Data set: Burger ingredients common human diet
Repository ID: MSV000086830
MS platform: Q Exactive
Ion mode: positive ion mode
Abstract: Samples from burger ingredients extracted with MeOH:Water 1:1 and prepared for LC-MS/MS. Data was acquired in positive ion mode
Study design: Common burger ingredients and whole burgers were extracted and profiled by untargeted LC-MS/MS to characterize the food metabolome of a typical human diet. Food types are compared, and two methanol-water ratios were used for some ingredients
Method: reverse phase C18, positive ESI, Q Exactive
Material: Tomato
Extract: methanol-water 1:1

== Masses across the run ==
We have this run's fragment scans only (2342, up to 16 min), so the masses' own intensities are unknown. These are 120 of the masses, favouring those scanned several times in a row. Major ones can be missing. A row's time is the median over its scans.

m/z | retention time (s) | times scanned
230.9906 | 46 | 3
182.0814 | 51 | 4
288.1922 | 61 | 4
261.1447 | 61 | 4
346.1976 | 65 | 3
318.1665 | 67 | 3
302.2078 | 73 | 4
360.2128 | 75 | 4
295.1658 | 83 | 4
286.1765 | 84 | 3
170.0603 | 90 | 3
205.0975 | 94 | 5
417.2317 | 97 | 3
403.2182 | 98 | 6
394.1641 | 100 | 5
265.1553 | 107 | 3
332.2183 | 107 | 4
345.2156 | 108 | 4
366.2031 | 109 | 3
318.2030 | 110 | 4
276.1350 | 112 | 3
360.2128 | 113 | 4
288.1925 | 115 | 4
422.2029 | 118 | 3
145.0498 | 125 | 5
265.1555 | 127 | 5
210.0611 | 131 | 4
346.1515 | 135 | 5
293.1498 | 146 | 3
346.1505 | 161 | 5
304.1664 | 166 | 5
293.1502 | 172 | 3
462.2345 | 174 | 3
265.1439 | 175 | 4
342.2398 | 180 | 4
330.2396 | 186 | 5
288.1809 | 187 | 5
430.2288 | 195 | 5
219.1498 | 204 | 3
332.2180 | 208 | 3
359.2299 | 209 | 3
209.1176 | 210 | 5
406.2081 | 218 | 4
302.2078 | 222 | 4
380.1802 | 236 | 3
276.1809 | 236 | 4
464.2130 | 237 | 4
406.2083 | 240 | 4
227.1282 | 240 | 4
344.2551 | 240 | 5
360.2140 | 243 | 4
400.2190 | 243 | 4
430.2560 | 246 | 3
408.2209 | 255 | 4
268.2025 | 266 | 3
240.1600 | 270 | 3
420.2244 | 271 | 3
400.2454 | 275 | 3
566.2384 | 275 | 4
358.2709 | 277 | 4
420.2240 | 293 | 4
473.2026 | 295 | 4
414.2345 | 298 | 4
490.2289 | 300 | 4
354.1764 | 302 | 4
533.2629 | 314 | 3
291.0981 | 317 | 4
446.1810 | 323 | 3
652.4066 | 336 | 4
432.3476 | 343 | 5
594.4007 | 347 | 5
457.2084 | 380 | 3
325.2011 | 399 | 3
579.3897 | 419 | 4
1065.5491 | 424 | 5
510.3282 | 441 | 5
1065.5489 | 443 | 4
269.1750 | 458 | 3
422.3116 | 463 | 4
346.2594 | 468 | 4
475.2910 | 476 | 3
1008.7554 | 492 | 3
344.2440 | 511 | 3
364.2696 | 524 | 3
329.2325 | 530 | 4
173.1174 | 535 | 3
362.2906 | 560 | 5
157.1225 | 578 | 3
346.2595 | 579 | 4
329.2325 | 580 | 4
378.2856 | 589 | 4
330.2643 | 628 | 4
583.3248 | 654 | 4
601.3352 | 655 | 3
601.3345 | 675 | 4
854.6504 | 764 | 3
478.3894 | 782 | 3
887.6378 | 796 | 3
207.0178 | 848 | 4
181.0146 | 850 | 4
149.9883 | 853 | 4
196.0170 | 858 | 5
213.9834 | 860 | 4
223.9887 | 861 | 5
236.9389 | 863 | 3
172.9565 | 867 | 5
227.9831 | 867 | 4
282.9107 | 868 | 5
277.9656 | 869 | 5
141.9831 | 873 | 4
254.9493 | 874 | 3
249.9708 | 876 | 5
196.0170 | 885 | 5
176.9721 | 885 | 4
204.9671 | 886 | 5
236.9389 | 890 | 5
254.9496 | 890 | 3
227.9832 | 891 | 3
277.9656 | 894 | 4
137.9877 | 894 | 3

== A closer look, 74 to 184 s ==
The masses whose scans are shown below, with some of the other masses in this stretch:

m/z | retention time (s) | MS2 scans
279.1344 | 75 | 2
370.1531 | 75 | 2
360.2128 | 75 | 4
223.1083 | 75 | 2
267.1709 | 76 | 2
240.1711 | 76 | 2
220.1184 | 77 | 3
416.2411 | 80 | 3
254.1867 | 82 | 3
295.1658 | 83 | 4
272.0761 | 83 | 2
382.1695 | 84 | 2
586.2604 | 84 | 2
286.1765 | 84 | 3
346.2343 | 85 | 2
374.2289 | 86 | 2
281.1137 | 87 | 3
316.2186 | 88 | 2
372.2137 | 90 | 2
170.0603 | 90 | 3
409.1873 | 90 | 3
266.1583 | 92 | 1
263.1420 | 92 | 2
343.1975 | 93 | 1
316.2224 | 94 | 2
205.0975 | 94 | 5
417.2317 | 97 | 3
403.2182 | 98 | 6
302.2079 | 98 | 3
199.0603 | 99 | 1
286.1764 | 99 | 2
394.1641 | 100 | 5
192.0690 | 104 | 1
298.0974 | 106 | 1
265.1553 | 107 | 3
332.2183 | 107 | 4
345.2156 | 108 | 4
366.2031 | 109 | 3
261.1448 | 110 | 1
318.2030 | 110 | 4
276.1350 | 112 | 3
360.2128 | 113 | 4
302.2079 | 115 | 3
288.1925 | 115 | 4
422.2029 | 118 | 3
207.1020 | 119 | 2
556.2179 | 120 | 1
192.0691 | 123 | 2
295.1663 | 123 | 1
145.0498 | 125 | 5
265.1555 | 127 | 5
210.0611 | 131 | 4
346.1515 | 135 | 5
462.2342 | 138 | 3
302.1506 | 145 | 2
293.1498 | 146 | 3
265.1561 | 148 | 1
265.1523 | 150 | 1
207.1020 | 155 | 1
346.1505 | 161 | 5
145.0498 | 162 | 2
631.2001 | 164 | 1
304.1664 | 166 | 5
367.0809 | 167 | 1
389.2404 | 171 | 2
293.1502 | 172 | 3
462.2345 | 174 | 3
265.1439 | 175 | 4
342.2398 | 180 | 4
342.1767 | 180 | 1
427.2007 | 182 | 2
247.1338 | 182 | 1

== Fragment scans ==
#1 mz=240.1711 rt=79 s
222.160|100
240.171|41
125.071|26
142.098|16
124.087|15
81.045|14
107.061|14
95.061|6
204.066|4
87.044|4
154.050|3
[M+H]+ of C12H21N3O2, probably CCCCCC(=O)NC(CO)Cc1cnc[nH]1. Estimated probability 0.73. Likely class: Fatty Acyls.
Peak assignments:
- m/z 240.171 C12H22N3O2+ precursor
- m/z 222.160 C12H20N3O+ (loss of H2O)
- m/z 142.098 C6H12N3O+ (*NC(CO)Cc1cnc[nH]1)
- m/z 125.071 C6H9N2O+ (*C(CO)Cc1cnc[nH]1)
- m/z 124.087 C6H10N3+
- m/z 107.061 C6H7N2+
- m/z 95.061 C5H7N2+
- m/z 87.044 C4H7O2+
- m/z 81.045 C4H5N2+ (*Cc1cnc[nH]1)
Structure candidates for C12H21N3O2 [M+H]+, most likely first:
- CCCCCC(=O)NC(CO)Cc1cnc[nH]1, p=0.73
- not listed, p=0.27

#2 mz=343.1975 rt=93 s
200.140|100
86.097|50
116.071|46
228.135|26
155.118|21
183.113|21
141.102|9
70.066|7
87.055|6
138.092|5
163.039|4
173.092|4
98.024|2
C15H27N4O5+; most likely C15H26N4O5 as [M+H]+. No structure assigned. Estimated probability 1.00.
Peak assignments:
- m/z 228.135 C10H18N3O3+
- m/z 200.140 C9H18N3O2+
- m/z 183.113 C9H15N2O2+
- m/z 163.039 C9H7O3+
- m/z 155.118 C8H15N2O+
- m/z 141.102 C7H13N2O+
- m/z 138.092 C8H12NO+
- m/z 116.071 C5H10NO2+
- m/z 87.055 C3H7N2O+
- m/z 86.097 C5H12N+
- m/z 70.066 C4H8N+
Structure candidates for C15H26N4O5 [M+H]+, most likely first:
- Asn-Ile-Pro, CCC(C)C(NC(=O)C(N)CC(N)=O)C(=O)N1CCCC1C(=O)O, p=0.27
- Asn-Leu-Pro, CC(C)CC(NC(=O)C(N)CC(N)=O)C(=O)N1CCCC1C(=O)O, p=0.09
- not listed, p=0.64

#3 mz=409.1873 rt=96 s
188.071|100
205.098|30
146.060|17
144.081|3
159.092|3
Composition C22H25N4O4+; not identified further. Estimated probability 0.99. Likely class: Indoles and derivatives.
Peak assignments:
- m/z 205.098 C11H13N2O2+
- m/z 188.071 C11H10NO2+
- m/z 146.060 C9H8NO+

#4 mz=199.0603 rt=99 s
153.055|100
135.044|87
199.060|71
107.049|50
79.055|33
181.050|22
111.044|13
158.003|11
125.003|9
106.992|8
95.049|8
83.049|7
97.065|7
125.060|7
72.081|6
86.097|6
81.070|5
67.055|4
Level 3: related to the [M+H]+ ion of 3-phenyllactic acid, O=C(O)C(O)Cc1ccccc1, with +O2 (+31.9898 Da). So [M+H]+ of C9H10O5. Suggests two more oxygens. The scaffold is a hypothesis.
Peak assignments:
- m/z 199.060 C9H11O5+ precursor
- m/z 181.050 C9H9O4+ (loss of H2O)
- m/z 153.055 C8H9O3+ (loss of CH2O2)
- m/z 135.044 C8H7O2+ (loss of CH2O2 + H2O)
- m/z 125.060 C7H9O2+ (loss of C2H2O3)
- m/z 111.044 C6H7O2+ (loss of C3H4O3)
- m/z 107.049 C7H7O+ (loss of C2H4O4)
- m/z 79.055 C6H7+

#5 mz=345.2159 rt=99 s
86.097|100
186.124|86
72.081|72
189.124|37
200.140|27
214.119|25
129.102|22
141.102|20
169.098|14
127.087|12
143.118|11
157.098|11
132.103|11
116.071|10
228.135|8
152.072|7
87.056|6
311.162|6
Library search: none. No confident formula. By mass alone: 169.098 C8H13N2O2+, 143.118 C7H15N2O+, 141.102 C7H13N2O+, 132.103 C6H14NO2+, 129.102 C6H13N2O+, 127.087 C6H11N2O+, 116.071 C5H10NO2+, 87.056 C3H7N2O+, 86.097 C5H12N+, 72.081 C4H10N+.

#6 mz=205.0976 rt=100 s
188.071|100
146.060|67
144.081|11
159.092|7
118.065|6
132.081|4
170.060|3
Tryptophan, C11H12N2O2, [M+H]+, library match (level 2). SMILES OC(=O)C(N)Cc1c[nH]c2ccccc12 Alternative with the same formula: O=C(O)CNCc1c[nH]c2ccccc12.
Peak assignments:
- m/z 188.071 C11H10NO2+ (loss of NH3)
- m/z 170.060 C11H8NO+ (loss of H2O + NH3)
- m/z 159.092 C10H11N2+ (loss of CH2O2)
- m/z 146.060 C9H8NO+ (loss of C2H5NO)
- m/z 144.081 C10H10N+ (loss of CH3NO2)
- m/z 132.081 C9H10N+ (loss of C2H3NO2)
- m/z 118.065 C8H8N+ (loss of C3H5NO2)

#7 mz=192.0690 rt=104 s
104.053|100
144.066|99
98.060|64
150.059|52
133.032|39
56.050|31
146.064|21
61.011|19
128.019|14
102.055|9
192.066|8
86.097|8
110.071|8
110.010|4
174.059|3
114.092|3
Putatively N-acetyl-dl-methionine (C7H13NO3S, [M+H]+): C(CC(NC(C)=O)C(=O)O)SC Could also be CCCC(=O)NC(CS)C(=O)O.
Peak assignments:
- m/z 174.059 C7H12NO2S+ (loss of H2O)
- m/z 150.059 C5H12NO2S+ (loss of C2H2O)
- m/z 146.064 C6H12NOS+ (loss of CH2O2)
- m/z 144.066 C6H10NO3+ (loss of CH4S)
- m/z 133.032 C5H9O2S+ (loss of C2H5NO)
- m/z 104.053 C4H10NS+ (loss of C3H4O3)
- m/z 102.055 C4H8NO2+ (loss of C3H6OS)
- m/z 98.060 C5H8NO+ (loss of C2H6O2S)
- m/z 61.011 C2H5S+
- m/z 56.050 C3H6N+

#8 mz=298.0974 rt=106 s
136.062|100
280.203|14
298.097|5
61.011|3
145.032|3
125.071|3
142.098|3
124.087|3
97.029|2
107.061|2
[M+H]+, C11H15N5O3S, O1C(CSC)C(O)C(O)C1n1cnc2c(N)ncnc21, 5'-methylthioadenosine [level 2].
Peak assignments:
- m/z 298.097 C11H16N5O3S+ precursor
- m/z 145.032 C6H9O2S+
- m/z 136.062 C5H6N5+ protonated adenine
- m/z 97.029 C5H5O2+
- m/z 61.011 C2H5S+

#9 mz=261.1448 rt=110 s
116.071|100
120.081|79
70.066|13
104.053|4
C11H21N2O5+; most likely C11H20N2O5 as [M+H]+. No structure assigned. Estimated probability 0.93.
Peak assignments:
- m/z 120.081 C8H10N+
- m/z 116.071 C5H10NO2+
- m/z 70.066 C4H8N+

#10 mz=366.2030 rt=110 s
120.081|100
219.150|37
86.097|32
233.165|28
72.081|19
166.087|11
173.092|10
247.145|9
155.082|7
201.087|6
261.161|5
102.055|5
C18H28N3O5+; most likely C18H27N3O5 as [M+H]+. No structure assigned. Estimated probability 0.99.
Peak assignments:
- m/z 261.161 C15H21N2O2+
- m/z 247.145 C14H19N2O2+
- m/z 233.165 C14H21N2O+
- m/z 219.150 C13H19N2O+
- m/z 201.087 C8H13N2O4+
- m/z 173.092 C7H13N2O3+
- m/z 166.087 C9H12NO2+
- m/z 155.082 C7H11N2O2+
- m/z 120.081 C8H10N+
- m/z 102.055 C4H8NO2+
- m/z 86.097 C5H12N+
- m/z 72.081 C4H10N+

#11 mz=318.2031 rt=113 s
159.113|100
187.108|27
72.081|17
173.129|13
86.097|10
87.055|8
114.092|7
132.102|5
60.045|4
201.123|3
C14H28N3O5+; most likely C14H27N3O5 as [M+H]+. No structure assigned. Estimated probability 1.00.
Peak assignments:
- m/z 187.108 C8H15N2O3+
- m/z 173.129 C8H17N2O2+
- m/z 159.113 C7H15N2O2+
- m/z 132.102 C6H14NO2+
- m/z 114.092 C6H12NO+
- m/z 87.055 C3H7N2O+
- m/z 86.097 C5H12N+
- m/z 72.081 C4H10N+
Structure candidates for C14H27N3O5 [M+H]+, most likely first:
- Ser-Val-Leu, CC(C)CC(NC(=O)C(NC(=O)C(N)CO)C(C)C)C(=O)O, p=0.15
- Ser-Val-Ile, CCC(C)C(NC(=O)C(NC(=O)C(N)CO)C(C)C)C(=O)O, p=0.12
- not listed, p=0.73

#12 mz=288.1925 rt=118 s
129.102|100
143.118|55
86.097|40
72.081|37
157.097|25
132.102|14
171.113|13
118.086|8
C13H26N3O4+; most likely C13H25N3O4 as [M+H]+. No structure assigned. Estimated probability 0.97. Likely class: Carboxylic acids and derivatives.
Peak assignments:
- m/z 171.113 C8H15N2O2+
- m/z 157.097 C7H13N2O2+
- m/z 143.118 C7H15N2O+
- m/z 132.102 C6H14NO2+
- m/z 129.102 C6H13N2O+
- m/z 118.086 C5H12NO2+
- m/z 86.097 C5H12N+
- m/z 72.081 C4H10N+
Structure candidates for C13H25N3O4 [M+H]+, most likely first:
- Gly-Val-Leu, CC(C)CC(NC(=O)C(NC(=O)CN)C(C)C)C(=O)O, p=0.32
- Gly-Val-Ile, CCC(C)C(NC(=O)C(NC(=O)CN)C(C)C)C(=O)O, p=0.07
- not listed, p=0.61

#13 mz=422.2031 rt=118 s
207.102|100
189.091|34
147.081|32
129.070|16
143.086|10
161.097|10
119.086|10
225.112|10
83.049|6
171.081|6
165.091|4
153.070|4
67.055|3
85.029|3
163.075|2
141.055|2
C18H32NO10+; most likely C18H28O10 as [M+NH4]+. No structure assigned. Estimated probability 0.99.
Peak assignments:
- m/z 225.112 C12H17O4+
- m/z 207.102 C12H15O3+
- m/z 189.091 C12H13O2+
- m/z 171.081 C12H11O+
- m/z 165.091 C10H13O2+
- m/z 161.097 C11H13O+
- m/z 153.070 C12H9+
- m/z 147.081 C10H11O+
- m/z 143.086 C11H11+
- m/z 129.070 C10H9+
- m/z 119.086 C9H11+
- m/z 83.049 C5H7O+

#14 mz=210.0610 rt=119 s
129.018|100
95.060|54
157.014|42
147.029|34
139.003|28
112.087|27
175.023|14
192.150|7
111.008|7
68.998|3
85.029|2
[M+NH4]+ of C6H8O7, probably Citric acid, O=C(O)CC(O)(CC(=O)O)C(=O)O. Estimated probability 0.90.
Peak assignments:
- m/z 175.023 C6H7O6+ (loss of H2O + NH3)
- m/z 157.014 C6H5O5+ (loss of 2 H2O + NH3)
- m/z 147.029 C5H7O5+ (loss of CH5NO2)
- m/z 129.018 C5H5O4+
- m/z 111.008 C5H3O3+
Structure candidates for C6H8O7 [M+NH4]+, most likely first:
- Citric acid, O=C(O)CC(O)(CC(=O)O)C(=O)O, p=0.90
- not listed, p=0.10

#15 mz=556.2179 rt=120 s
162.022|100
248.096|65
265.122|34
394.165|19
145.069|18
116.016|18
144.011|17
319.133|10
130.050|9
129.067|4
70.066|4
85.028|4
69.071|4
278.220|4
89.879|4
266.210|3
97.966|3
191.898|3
C21H38N3O12S+; most likely C21H37N3O12S as [M+H]+. No structure assigned. Estimated probability 0.97.
Peak assignments:
- m/z 394.165 C15H28N3O7S+
- m/z 319.133 C13H23N2O5S+
- m/z 248.096 C10H18NO4S+
- m/z 162.022 C5H8NO3S+
- m/z 145.069 C7H13OS+
- m/z 144.011 C5H6NO2S+
- m/z 130.050 C5H8NO3+
- m/z 129.067 C5H9N2O2+
- m/z 116.016 C4H6NOS+
- m/z 85.028 C4H5O2+
- m/z 70.066 C4H8N+

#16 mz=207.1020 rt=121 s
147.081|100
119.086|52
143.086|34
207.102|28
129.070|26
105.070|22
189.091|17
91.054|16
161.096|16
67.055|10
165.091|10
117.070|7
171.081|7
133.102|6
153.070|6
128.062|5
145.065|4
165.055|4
Composition C12H15O3+; not identified further. Estimated probability 1.00.
Peak assignments:
- m/z 207.102 C12H15O3+ precursor
- m/z 189.091 C12H13O2+ (loss of H2O)
- m/z 171.081 C12H11O+ (loss of 2 H2O)
- m/z 165.091 C10H13O2+ (loss of C2H2O)
- m/z 161.096 C11H13O+ (loss of CH2O2)
- m/z 153.070 C12H9+ (loss of 3 H2O)
- m/z 147.081 C10H11O+ (loss of C2H4O2)
- m/z 145.065 C10H9O+ (loss of C2H6O2)
- m/z 143.086 C11H11+ (loss of CH2O2 + H2O)
- m/z 133.102 C10H13+ (loss of C2H2O3)
- m/z 129.070 C10H9+ (loss of C2H6O3)
- m/z 119.086 C9H11+ (loss of C3H4O3)
- m/z 117.070 C9H9+ (loss of C3H6O3)
- m/z 105.070 C8H9+
- m/z 91.054 C7H7+
- m/z 67.055 C5H7+

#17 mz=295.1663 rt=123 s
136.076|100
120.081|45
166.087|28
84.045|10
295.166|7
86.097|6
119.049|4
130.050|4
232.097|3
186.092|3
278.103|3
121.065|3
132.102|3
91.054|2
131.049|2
C15H22N2O4, [M+H]+: H-Tyr-Leu-OH or an isomer (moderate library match). CC(C)CC(NC(=O)C(N)Cc1ccc(O)cc1)C(=O)O.
Peak assignments:
- m/z 295.166 C15H23N2O4+ precursor
- m/z 166.087 C9H12NO2+
- m/z 136.076 C8H10NO+
- m/z 132.102 C6H14NO2+
- m/z 121.065 C8H9O+
- m/z 120.081 C8H10N+
- m/z 119.049 C8H7O+
- m/z 91.054 C7H7+
- m/z 86.097 C5H12N+
- m/z 84.045 C4H6NO+

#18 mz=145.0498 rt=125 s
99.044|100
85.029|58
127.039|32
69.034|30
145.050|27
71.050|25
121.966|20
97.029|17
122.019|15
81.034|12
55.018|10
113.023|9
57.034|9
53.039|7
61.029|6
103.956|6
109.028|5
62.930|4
Level 3: related to the [M+H-H2O]+ ion of Monomethyl glutaric acid, COC(=O)CCCC(=O)O, with +O (+15.9949 Da). That gives C6H9O4+. Suggests an extra oxygen (hydroxylated or oxidized form). Treat the relationship as a lead only.
Peak assignments:
- m/z 145.050 C6H9O4+ precursor
- m/z 127.039 C6H7O3+ (loss of H2O)
- m/z 99.044 C5H7O2+ (loss of CH2O2)
- m/z 97.029 C5H5O2+ (loss of CH4O2)
- m/z 85.029 C4H5O2+ (loss of C2H4O2)
- m/z 81.034 C5H5O+ (loss of CH2O2 + H2O)
- m/z 71.050 C4H7O+ (loss of C2H2O3)
- m/z 69.034 C4H5O+ (loss of C2H4O3)
- m/z 61.029 C2H5O2+ (loss of C4H4O2)
- m/z 57.034 C3H5O+ (loss of C3H4O3)
- m/z 55.018 C3H3O+ (loss of C3H6O3)
- m/z 53.039 C4H5+ (loss of C2H4O4)

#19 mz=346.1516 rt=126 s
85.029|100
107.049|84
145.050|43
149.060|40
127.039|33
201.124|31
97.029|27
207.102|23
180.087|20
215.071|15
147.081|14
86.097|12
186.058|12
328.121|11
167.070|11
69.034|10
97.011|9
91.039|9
C15H24NO8+; most likely C15H20O8 as [M+NH4]+. No structure assigned. Estimated probability 0.98. Likely class: Organooxygen compounds.
Peak assignments:
- m/z 215.071 C13H11O3+
- m/z 207.102 C12H15O3+
- m/z 180.087 C6H14NO5+
- m/z 167.070 C9H11O3+
- m/z 149.060 C9H9O2+
- m/z 147.081 C10H11O+
- m/z 145.050 C6H9O4+
- m/z 127.039 C6H7O3+
- m/z 107.049 C7H7O+
- m/z 97.029 C5H5O2+
- m/z 91.039 C3H7O3+
- m/z 85.029 C4H5O2+
- m/z 69.034 C4H5O+
Structure candidates for C15H20O8 [M+NH4]+, most likely first:
- O=C(O)CCc1ccc(OC2OC(CO)C(O)C(O)C2O)cc1, p=0.52
- COC(=O)Cc1ccc(OC2OC(CO)C(O)C(O)C2O)cc1, p=0.04
- not listed, p=0.44

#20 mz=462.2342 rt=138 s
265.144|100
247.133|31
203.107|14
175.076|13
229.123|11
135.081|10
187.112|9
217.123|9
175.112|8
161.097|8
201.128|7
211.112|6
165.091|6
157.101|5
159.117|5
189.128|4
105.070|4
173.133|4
C21H36NO10+; most likely C21H32O10 as [M+NH4]+. No structure assigned. Estimated probability 0.98. Likely class: Prenol lipids.
Peak assignments:
- m/z 265.144 C15H21O4+
- m/z 247.133 C15H19O3+
- m/z 229.123 C15H17O2+
- m/z 217.123 C14H17O2+
- m/z 211.112 C15H15O+
- m/z 203.107 C13H15O2+
- m/z 201.128 C14H17O+
- m/z 189.128 C13H17O+
- m/z 187.112 C13H15O+
- m/z 175.112 C12H15O+
- m/z 175.076 C11H11O2+
- m/z 165.091 C10H13O2+
- m/z 161.097 C11H13O+
- m/z 159.117 C12H15+
- m/z 157.101 C12H13+
- m/z 135.081 C9H11O+
- m/z 105.070 C8H9+
Structure candidates for C21H32O10 [M+NH4]+, most likely first:
- dihydrophaseic acid 4-O-glucoside, CC(C=CC1(O)C2(C)COC1(C)CC(OC1OC(CO)C(O)C(O)C1O)C2)=CC(=O)O, p=0.14
- CC1C2(OC3OC(CO)C(O)C(O)C3O)CC34CC(=O)OC3(CC(O)C4C)C1(C)CO2, p=0.05
- not listed, p=0.81

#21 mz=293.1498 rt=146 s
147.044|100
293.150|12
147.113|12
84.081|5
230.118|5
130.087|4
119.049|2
C15H21N2O4+; most likely C15H20N2O4 as [M+H]+. No structure assigned. Estimated probability 1.00. Likely class: Cinnamic acids and derivatives.
Peak assignments:
- m/z 293.150 C15H21N2O4+ precursor
- m/z 230.118 C14H16NO2+ (loss of CH5NO2)
- m/z 147.113 C6H15N2O2+
- m/z 147.044 C9H7O2+
- m/z 130.087 C6H12NO2+
- m/z 84.081 C5H10N+
Structure candidates for C15H20N2O4 [M+H]+, most likely first:
- NC(CCCCNC(=O)C=Cc1ccc(O)cc1)C(=O)O (in silico), p=0.25
- not listed, p=0.75

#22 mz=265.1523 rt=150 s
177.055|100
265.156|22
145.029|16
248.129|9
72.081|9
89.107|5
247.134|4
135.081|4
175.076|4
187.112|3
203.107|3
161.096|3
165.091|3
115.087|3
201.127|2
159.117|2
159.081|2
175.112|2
Tentatively Feruloylputrescine, COc1cc(C=CC(=O)NCCCCN)ccc1O or a related isomer (C14H20N2O3, [M+H]+). Estimated probability 0.68.
Peak assignments:
- m/z 265.156 C14H21N2O3+ precursor
- m/z 248.129 C14H18NO3+ (loss of NH3)
- m/z 177.055 C10H9O3+ (loss of C4H12N2)
- m/z 145.029 C9H5O2+
- m/z 89.107 C4H13N2+
- m/z 72.081 C4H10N+

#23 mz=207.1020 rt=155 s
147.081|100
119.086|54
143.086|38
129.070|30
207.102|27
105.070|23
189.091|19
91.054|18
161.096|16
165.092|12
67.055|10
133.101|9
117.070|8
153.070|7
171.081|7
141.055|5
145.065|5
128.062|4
Composition C12H15O3+; not identified further. Estimated probability 1.00.
Peak assignments:
- m/z 207.102 C12H15O3+ precursor
- m/z 189.091 C12H13O2+ (loss of H2O)
- m/z 171.081 C12H11O+ (loss of 2 H2O)
- m/z 165.092 C10H13O2+ (loss of C2H2O)
- m/z 161.096 C11H13O+ (loss of CH2O2)
- m/z 153.070 C12H9+ (loss of 3 H2O)
- m/z 147.081 C10H11O+ (loss of C2H4O2)
- m/z 145.065 C10H9O+ (loss of C2H6O2)
- m/z 143.086 C11H11+ (loss of CH2O2 + H2O)
- m/z 141.055 C7H9O3+ (loss of C5H6)
- m/z 133.101 C10H13+ (loss of C2H2O3)
- m/z 129.070 C10H9+ (loss of C2H6O3)
- m/z 119.086 C9H11+ (loss of C3H4O3)
- m/z 117.070 C9H9+ (loss of C3H6O3)
- m/z 105.070 C8H9+
- m/z 91.054 C7H7+
- m/z 67.055 C5H7+

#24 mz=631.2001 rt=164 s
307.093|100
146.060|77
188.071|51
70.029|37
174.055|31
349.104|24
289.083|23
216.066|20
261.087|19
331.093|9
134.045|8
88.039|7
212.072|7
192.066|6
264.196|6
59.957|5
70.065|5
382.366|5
Tentatively O=C(O)CC(NC(=O)CC1C(=O)N(C2OC(CO)C(OC3OC(CO)C(O)C(O)C3O)C(O)C2O)c2ccccc21)C(=O)O or a related isomer (C26H34N2O16, [M+H]+). Estimated probability 0.51.
Peak assignments:
- m/z 349.104 C16H17N2O7+
- m/z 331.093 C16H15N2O6+
- m/z 307.093 C14H15N2O6+
- m/z 289.083 C14H13N2O5+
- m/z 264.196 C16H26NO2+
- m/z 261.087 C13H13N2O4+
- m/z 216.066 C12H10NO3+
- m/z 212.072 C13H10NO2+
- m/z 192.066 C10H10NO3+
- m/z 188.071 C11H10NO2+
- m/z 174.055 C10H8NO2+
- m/z 146.060 C9H8NO+
- m/z 134.045 C4H8NO4+
- m/z 88.039 C3H6NO2+
- m/z 70.065 C4H8N+
- m/z 70.029 C3H4NO+
Structure candidates for C26H34N2O16 [M+H]+, most likely first:
- O=C(O)CC(NC(=O)CC1C(=O)N(C2OC(CO)C(OC3OC(CO)C(O)C(O)C3O)C(O)C2O)c2ccccc21)C(=O)O, p=0.25
- not listed, p=0.75

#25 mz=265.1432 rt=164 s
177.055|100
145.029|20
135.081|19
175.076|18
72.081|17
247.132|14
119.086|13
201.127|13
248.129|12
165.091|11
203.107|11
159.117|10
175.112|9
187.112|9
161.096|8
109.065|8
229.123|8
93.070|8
C15H21O4+; most likely C15H20O4 as [M+H]+. No structure assigned. Estimated probability 0.94.
Peak assignments:
- m/z 229.123 C15H17O2+ (loss of 2 H2O)
- m/z 203.107 C13H15O2+ (loss of C2H6O2)
- m/z 201.127 C14H17O+ (loss of CH2O2 + H2O)
- m/z 187.112 C13H15O+ (loss of C2H6O3)
- m/z 177.055 C10H9O3+ (loss of C5H12O)
- m/z 175.112 C12H15O+ (loss of C3H6O3)
- m/z 175.076 C11H11O2+ (loss of C4H10O2)
- m/z 165.091 C10H13O2+
- m/z 161.096 C11H13O+
- m/z 159.117 C12H15+
- m/z 145.029 C9H5O2+
- m/z 135.081 C9H11O+
- m/z 119.086 C9H11+
- m/z 109.065 C7H9O+
- m/z 93.070 C7H9+

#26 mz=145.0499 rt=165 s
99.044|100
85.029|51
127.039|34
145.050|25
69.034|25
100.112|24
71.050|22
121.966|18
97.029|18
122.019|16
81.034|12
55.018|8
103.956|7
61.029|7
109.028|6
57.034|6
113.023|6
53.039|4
Composition C6H9O4+; not identified further. Estimated probability 1.00.
Peak assignments:
- m/z 145.050 C6H9O4+ precursor
- m/z 127.039 C6H7O3+ (loss of H2O)
- m/z 113.023 C5H5O3+ (loss of CH4O)
- m/z 109.028 C6H5O2+ (loss of 2 H2O)
- m/z 99.044 C5H7O2+ (loss of CH2O2)
- m/z 97.029 C5H5O2+ (loss of CH4O2)
- m/z 85.029 C4H5O2+ (loss of C2H4O2)
- m/z 81.034 C5H5O+ (loss of CH2O2 + H2O)
- m/z 71.050 C4H7O+ (loss of C2H2O3)
- m/z 69.034 C4H5O+ (loss of C2H4O3)
- m/z 61.029 C2H5O2+ (loss of C4H4O2)
- m/z 57.034 C3H5O+ (loss of C3H4O3)
- m/z 55.018 C3H3O+ (loss of C3H6O3)

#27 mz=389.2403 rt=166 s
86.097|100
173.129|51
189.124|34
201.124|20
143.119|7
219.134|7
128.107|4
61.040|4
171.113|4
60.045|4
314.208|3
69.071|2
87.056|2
C17H33N4O6+; most likely C17H32N4O6 as [M+H]+. No structure assigned. Estimated probability 0.98.
Peak assignments:
- m/z 219.134 C9H19N2O4+
- m/z 201.124 C9H17N2O3+
- m/z 189.124 C8H17N2O3+
- m/z 173.129 C8H17N2O2+
- m/z 143.119 C7H15N2O+
- m/z 86.097 C5H12N+
Structure candidates for C17H32N4O6 [M+H]+, most likely first:
- CC(C)CC(NC(=O)C(N)CO)C(=O)NC(CC(C)C)C(=O)NCC(=O)O (in silico), p=0.12
- CCC(C)C(NC(=O)C(N)CO)C(=O)NC(CC(C)C)C(=O)NCC(=O)O (in silico), p=0.03
- not listed, p=0.85

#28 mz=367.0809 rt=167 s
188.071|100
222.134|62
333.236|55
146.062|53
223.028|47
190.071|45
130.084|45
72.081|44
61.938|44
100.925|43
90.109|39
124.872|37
Best ion formula, uncertain: C15H20KO8+. Another ion of the same compound would help confirm this.

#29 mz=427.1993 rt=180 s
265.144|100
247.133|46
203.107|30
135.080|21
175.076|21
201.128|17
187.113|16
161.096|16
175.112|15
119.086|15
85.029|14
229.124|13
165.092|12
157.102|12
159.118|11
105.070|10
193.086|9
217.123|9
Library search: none. Tentative formulas, best first: C20H32N2O6P+ 0.47. By mass alone: 165.092 C10H13O2+, 159.118 C12H15+, 157.102 C12H13+, 135.080 C9H11O+, 119.086 C9H11+, 105.070 C8H9+, 85.029 C4H5O2+.

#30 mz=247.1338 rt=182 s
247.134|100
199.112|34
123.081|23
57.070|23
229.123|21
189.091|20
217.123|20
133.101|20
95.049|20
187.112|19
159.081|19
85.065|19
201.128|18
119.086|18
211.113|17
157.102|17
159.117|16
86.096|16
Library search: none. No confident formula. Precursor loses H2O to 229.123, CH2O to 217.123, CH2O2 to 201.128, C2H4O2 to 187.112. By mass alone: 159.117 C12H15+, 157.102 C12H13+, 133.101 C10H13+, 123.081 C8H11O+, 119.086 C9H11+, 95.049 C6H7O+, 86.096 C5H12N+, 85.065 C5H9O+, 57.070 C4H9+.

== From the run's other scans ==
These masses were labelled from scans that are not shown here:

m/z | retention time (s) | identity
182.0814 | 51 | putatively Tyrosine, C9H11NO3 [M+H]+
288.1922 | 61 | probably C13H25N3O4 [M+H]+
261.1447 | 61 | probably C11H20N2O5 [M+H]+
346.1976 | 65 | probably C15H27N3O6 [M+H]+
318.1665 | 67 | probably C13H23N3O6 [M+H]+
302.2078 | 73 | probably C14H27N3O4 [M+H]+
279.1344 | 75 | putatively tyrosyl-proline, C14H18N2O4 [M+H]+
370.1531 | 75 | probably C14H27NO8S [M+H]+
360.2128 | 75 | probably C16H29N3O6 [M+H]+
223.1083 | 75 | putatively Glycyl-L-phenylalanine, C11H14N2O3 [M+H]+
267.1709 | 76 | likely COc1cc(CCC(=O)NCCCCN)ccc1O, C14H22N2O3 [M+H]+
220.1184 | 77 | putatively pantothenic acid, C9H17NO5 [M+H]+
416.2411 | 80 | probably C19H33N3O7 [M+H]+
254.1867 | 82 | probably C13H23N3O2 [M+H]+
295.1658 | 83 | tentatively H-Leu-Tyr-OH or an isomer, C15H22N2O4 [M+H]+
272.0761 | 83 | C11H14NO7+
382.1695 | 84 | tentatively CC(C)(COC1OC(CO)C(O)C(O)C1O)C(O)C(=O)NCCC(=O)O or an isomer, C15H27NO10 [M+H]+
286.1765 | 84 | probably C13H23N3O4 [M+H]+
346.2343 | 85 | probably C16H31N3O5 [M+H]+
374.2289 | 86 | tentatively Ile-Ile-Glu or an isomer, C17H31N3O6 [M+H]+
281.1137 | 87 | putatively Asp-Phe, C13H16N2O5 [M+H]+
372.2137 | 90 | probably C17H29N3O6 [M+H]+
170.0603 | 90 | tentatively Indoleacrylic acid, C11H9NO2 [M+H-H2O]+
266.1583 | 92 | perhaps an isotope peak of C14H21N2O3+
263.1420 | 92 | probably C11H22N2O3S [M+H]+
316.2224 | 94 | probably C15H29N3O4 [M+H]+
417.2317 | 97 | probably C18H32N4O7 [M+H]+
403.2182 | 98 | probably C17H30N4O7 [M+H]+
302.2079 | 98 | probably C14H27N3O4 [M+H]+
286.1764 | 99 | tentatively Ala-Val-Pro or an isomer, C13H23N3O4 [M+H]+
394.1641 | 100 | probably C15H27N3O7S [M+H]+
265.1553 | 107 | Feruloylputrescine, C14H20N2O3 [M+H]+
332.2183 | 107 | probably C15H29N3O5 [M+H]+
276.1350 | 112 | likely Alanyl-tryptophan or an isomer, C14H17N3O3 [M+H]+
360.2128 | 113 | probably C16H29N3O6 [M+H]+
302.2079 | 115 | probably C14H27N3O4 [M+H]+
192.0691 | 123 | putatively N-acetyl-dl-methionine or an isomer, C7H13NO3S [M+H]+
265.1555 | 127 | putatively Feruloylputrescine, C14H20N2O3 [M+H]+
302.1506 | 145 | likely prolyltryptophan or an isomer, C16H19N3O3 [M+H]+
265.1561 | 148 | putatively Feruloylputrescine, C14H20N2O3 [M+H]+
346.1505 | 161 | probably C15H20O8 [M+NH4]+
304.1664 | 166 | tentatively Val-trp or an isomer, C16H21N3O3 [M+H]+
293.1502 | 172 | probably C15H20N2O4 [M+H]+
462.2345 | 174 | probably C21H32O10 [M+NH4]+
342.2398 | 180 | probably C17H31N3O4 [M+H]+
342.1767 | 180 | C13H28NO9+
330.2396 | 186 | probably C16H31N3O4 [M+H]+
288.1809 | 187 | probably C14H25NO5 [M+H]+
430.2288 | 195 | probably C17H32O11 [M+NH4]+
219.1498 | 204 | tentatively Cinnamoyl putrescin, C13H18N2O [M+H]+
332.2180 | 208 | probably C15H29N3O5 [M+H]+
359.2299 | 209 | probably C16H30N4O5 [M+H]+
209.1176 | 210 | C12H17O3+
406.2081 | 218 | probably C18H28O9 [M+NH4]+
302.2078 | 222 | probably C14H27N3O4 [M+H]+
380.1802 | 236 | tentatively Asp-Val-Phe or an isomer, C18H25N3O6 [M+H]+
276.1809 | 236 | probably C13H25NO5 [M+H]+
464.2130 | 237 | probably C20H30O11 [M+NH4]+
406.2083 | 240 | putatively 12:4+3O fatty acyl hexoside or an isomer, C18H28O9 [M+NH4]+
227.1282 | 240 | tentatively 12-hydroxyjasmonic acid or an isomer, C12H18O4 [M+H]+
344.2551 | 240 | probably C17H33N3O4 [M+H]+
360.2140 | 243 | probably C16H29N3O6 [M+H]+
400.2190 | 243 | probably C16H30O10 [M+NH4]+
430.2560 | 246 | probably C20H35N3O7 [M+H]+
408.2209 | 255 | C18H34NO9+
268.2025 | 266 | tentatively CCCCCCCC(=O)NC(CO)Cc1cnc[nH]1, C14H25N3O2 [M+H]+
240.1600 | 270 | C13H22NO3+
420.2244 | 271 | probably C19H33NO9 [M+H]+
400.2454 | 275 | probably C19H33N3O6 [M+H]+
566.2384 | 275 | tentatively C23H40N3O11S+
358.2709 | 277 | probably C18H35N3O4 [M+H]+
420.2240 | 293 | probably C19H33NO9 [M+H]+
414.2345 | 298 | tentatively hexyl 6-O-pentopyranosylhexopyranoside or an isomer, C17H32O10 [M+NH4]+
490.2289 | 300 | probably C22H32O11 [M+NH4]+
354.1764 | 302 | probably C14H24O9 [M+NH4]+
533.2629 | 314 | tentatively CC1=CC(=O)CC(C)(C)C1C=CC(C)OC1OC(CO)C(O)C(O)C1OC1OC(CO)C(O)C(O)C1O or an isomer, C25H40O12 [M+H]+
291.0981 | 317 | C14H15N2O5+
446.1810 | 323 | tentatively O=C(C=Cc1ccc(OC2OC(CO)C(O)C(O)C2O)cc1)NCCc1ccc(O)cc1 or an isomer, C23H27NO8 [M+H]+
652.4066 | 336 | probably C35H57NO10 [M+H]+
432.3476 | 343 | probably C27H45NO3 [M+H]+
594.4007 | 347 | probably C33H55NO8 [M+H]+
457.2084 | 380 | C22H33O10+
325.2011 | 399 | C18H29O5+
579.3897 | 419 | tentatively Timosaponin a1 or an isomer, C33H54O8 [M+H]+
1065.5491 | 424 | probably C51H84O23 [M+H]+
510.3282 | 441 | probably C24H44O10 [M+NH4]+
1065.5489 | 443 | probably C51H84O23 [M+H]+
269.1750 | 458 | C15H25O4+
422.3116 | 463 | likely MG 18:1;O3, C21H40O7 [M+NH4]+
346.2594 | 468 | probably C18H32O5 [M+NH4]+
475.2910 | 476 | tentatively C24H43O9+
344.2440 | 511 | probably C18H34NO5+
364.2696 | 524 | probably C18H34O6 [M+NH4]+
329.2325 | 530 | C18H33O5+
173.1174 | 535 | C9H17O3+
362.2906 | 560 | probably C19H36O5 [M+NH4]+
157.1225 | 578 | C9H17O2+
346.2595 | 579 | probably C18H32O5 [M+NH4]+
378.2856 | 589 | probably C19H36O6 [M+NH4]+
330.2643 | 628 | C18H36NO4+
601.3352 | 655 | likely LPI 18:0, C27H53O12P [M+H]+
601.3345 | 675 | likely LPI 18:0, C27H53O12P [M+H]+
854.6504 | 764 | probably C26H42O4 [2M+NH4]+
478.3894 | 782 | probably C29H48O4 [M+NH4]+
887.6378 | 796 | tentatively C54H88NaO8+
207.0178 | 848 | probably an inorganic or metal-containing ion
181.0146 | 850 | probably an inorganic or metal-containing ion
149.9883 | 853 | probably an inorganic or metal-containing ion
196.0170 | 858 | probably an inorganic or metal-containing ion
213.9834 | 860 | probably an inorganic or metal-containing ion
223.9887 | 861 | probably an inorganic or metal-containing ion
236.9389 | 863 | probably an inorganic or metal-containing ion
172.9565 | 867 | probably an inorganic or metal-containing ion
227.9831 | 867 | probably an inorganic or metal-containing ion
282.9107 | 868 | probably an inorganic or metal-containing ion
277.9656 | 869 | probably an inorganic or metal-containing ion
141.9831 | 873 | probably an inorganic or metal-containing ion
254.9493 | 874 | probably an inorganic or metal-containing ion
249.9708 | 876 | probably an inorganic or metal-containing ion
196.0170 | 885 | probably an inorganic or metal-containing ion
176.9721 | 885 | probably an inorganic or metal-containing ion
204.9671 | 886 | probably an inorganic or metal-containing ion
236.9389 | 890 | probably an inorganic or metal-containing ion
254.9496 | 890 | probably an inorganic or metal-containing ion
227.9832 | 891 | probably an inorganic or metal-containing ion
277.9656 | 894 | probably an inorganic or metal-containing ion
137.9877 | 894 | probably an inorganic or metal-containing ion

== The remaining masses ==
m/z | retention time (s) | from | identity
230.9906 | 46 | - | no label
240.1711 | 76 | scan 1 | likely CCCCCC(=O)NC(CO)Cc1cnc[nH]1, C12H21N3O2 [M+H]+
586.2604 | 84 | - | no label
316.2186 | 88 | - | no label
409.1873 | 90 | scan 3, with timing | probably [2M+H]+ of the molecule that gives 205.0975 (putatively Tryptophan or an isomer)
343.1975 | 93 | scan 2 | probably C15H26N4O5 [M+H]+
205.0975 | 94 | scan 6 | putatively Tryptophan or an isomer, C11H12N2O2 [M+H]+
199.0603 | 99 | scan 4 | probably C9H10O5 [M+H]+
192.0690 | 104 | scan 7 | putatively N-acetyl-dl-methionine or an isomer, C7H13NO3S [M+H]+
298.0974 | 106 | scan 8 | putatively 5'-methylthioadenosine, C11H15N5O3S [M+H]+
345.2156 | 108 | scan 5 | no label
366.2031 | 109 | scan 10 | probably C18H27N3O5 [M+H]+
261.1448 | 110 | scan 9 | probably C11H20N2O5 [M+H]+
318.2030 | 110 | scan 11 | probably C14H27N3O5 [M+H]+
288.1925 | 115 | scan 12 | probably C13H25N3O4 [M+H]+
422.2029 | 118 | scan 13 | probably C18H28O10 [M+NH4]+
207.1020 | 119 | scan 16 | C12H15O3+
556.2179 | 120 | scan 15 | probably C21H37N3O12S [M+H]+
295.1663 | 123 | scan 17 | tentatively H-Tyr-Leu-OH or an isomer, C15H22N2O4 [M+H]+
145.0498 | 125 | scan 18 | C6H9O4+
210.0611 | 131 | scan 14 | likely Citric acid, C6H8O7 [M+NH4]+
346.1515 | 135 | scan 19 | probably C15H20O8 [M+NH4]+
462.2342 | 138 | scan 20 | probably C21H32O10 [M+NH4]+
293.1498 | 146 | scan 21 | probably C15H20N2O4 [M+H]+
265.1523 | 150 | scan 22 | tentatively Feruloylputrescine or an isomer, C14H20N2O3 [M+H]+
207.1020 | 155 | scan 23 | C12H15O3+
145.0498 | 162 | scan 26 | C6H9O4+
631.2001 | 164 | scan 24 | tentatively O=C(O)CC(NC(=O)CC1C(=O)N(C2OC(CO)C(OC3OC(CO)C(O)C(O)C3O)C(O)C2O)c2ccccc21)C(=O)O or an isomer, C26H34N2O16 [M+H]+
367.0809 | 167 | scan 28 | tentatively C15H20KO8+
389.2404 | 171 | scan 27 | probably C17H32N4O6 [M+H]+
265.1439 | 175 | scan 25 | probably C15H20O4 [M+H]+
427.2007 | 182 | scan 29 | no label
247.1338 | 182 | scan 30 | no label
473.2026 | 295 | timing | probably [M+H]+ of the molecule that gives 490.2289 (C22H32O11)
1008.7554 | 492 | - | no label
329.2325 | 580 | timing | probably [M+H]+ of the molecule that gives 346.2595 (C18H32O5)
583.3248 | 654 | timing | probably [M+H-H2O]+ of the molecule that gives 601.3352 (likely LPI 18:0)

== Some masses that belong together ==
- At 94 s, 2 masses probably come from one molecule, putatively Tryptophan or an isomer (C11H12N2O2): 205.0975 [M+H]+ and 409.1873 [2M+H]+.
- At 300 s, 2 masses probably come from one molecule, C22H32O11: 490.2289 [M+NH4]+ and 473.2026 [M+H]+.
- At 579 s, 2 masses probably come from one molecule, C18H32O5: 346.2595 [M+NH4]+ and 329.2325 [M+H]+.
- At 655 s, 2 masses probably come from one molecule, likely LPI 18:0 (C27H53O12P): 601.3352 [M+H]+ and 583.3248 [M+H-H2O]+.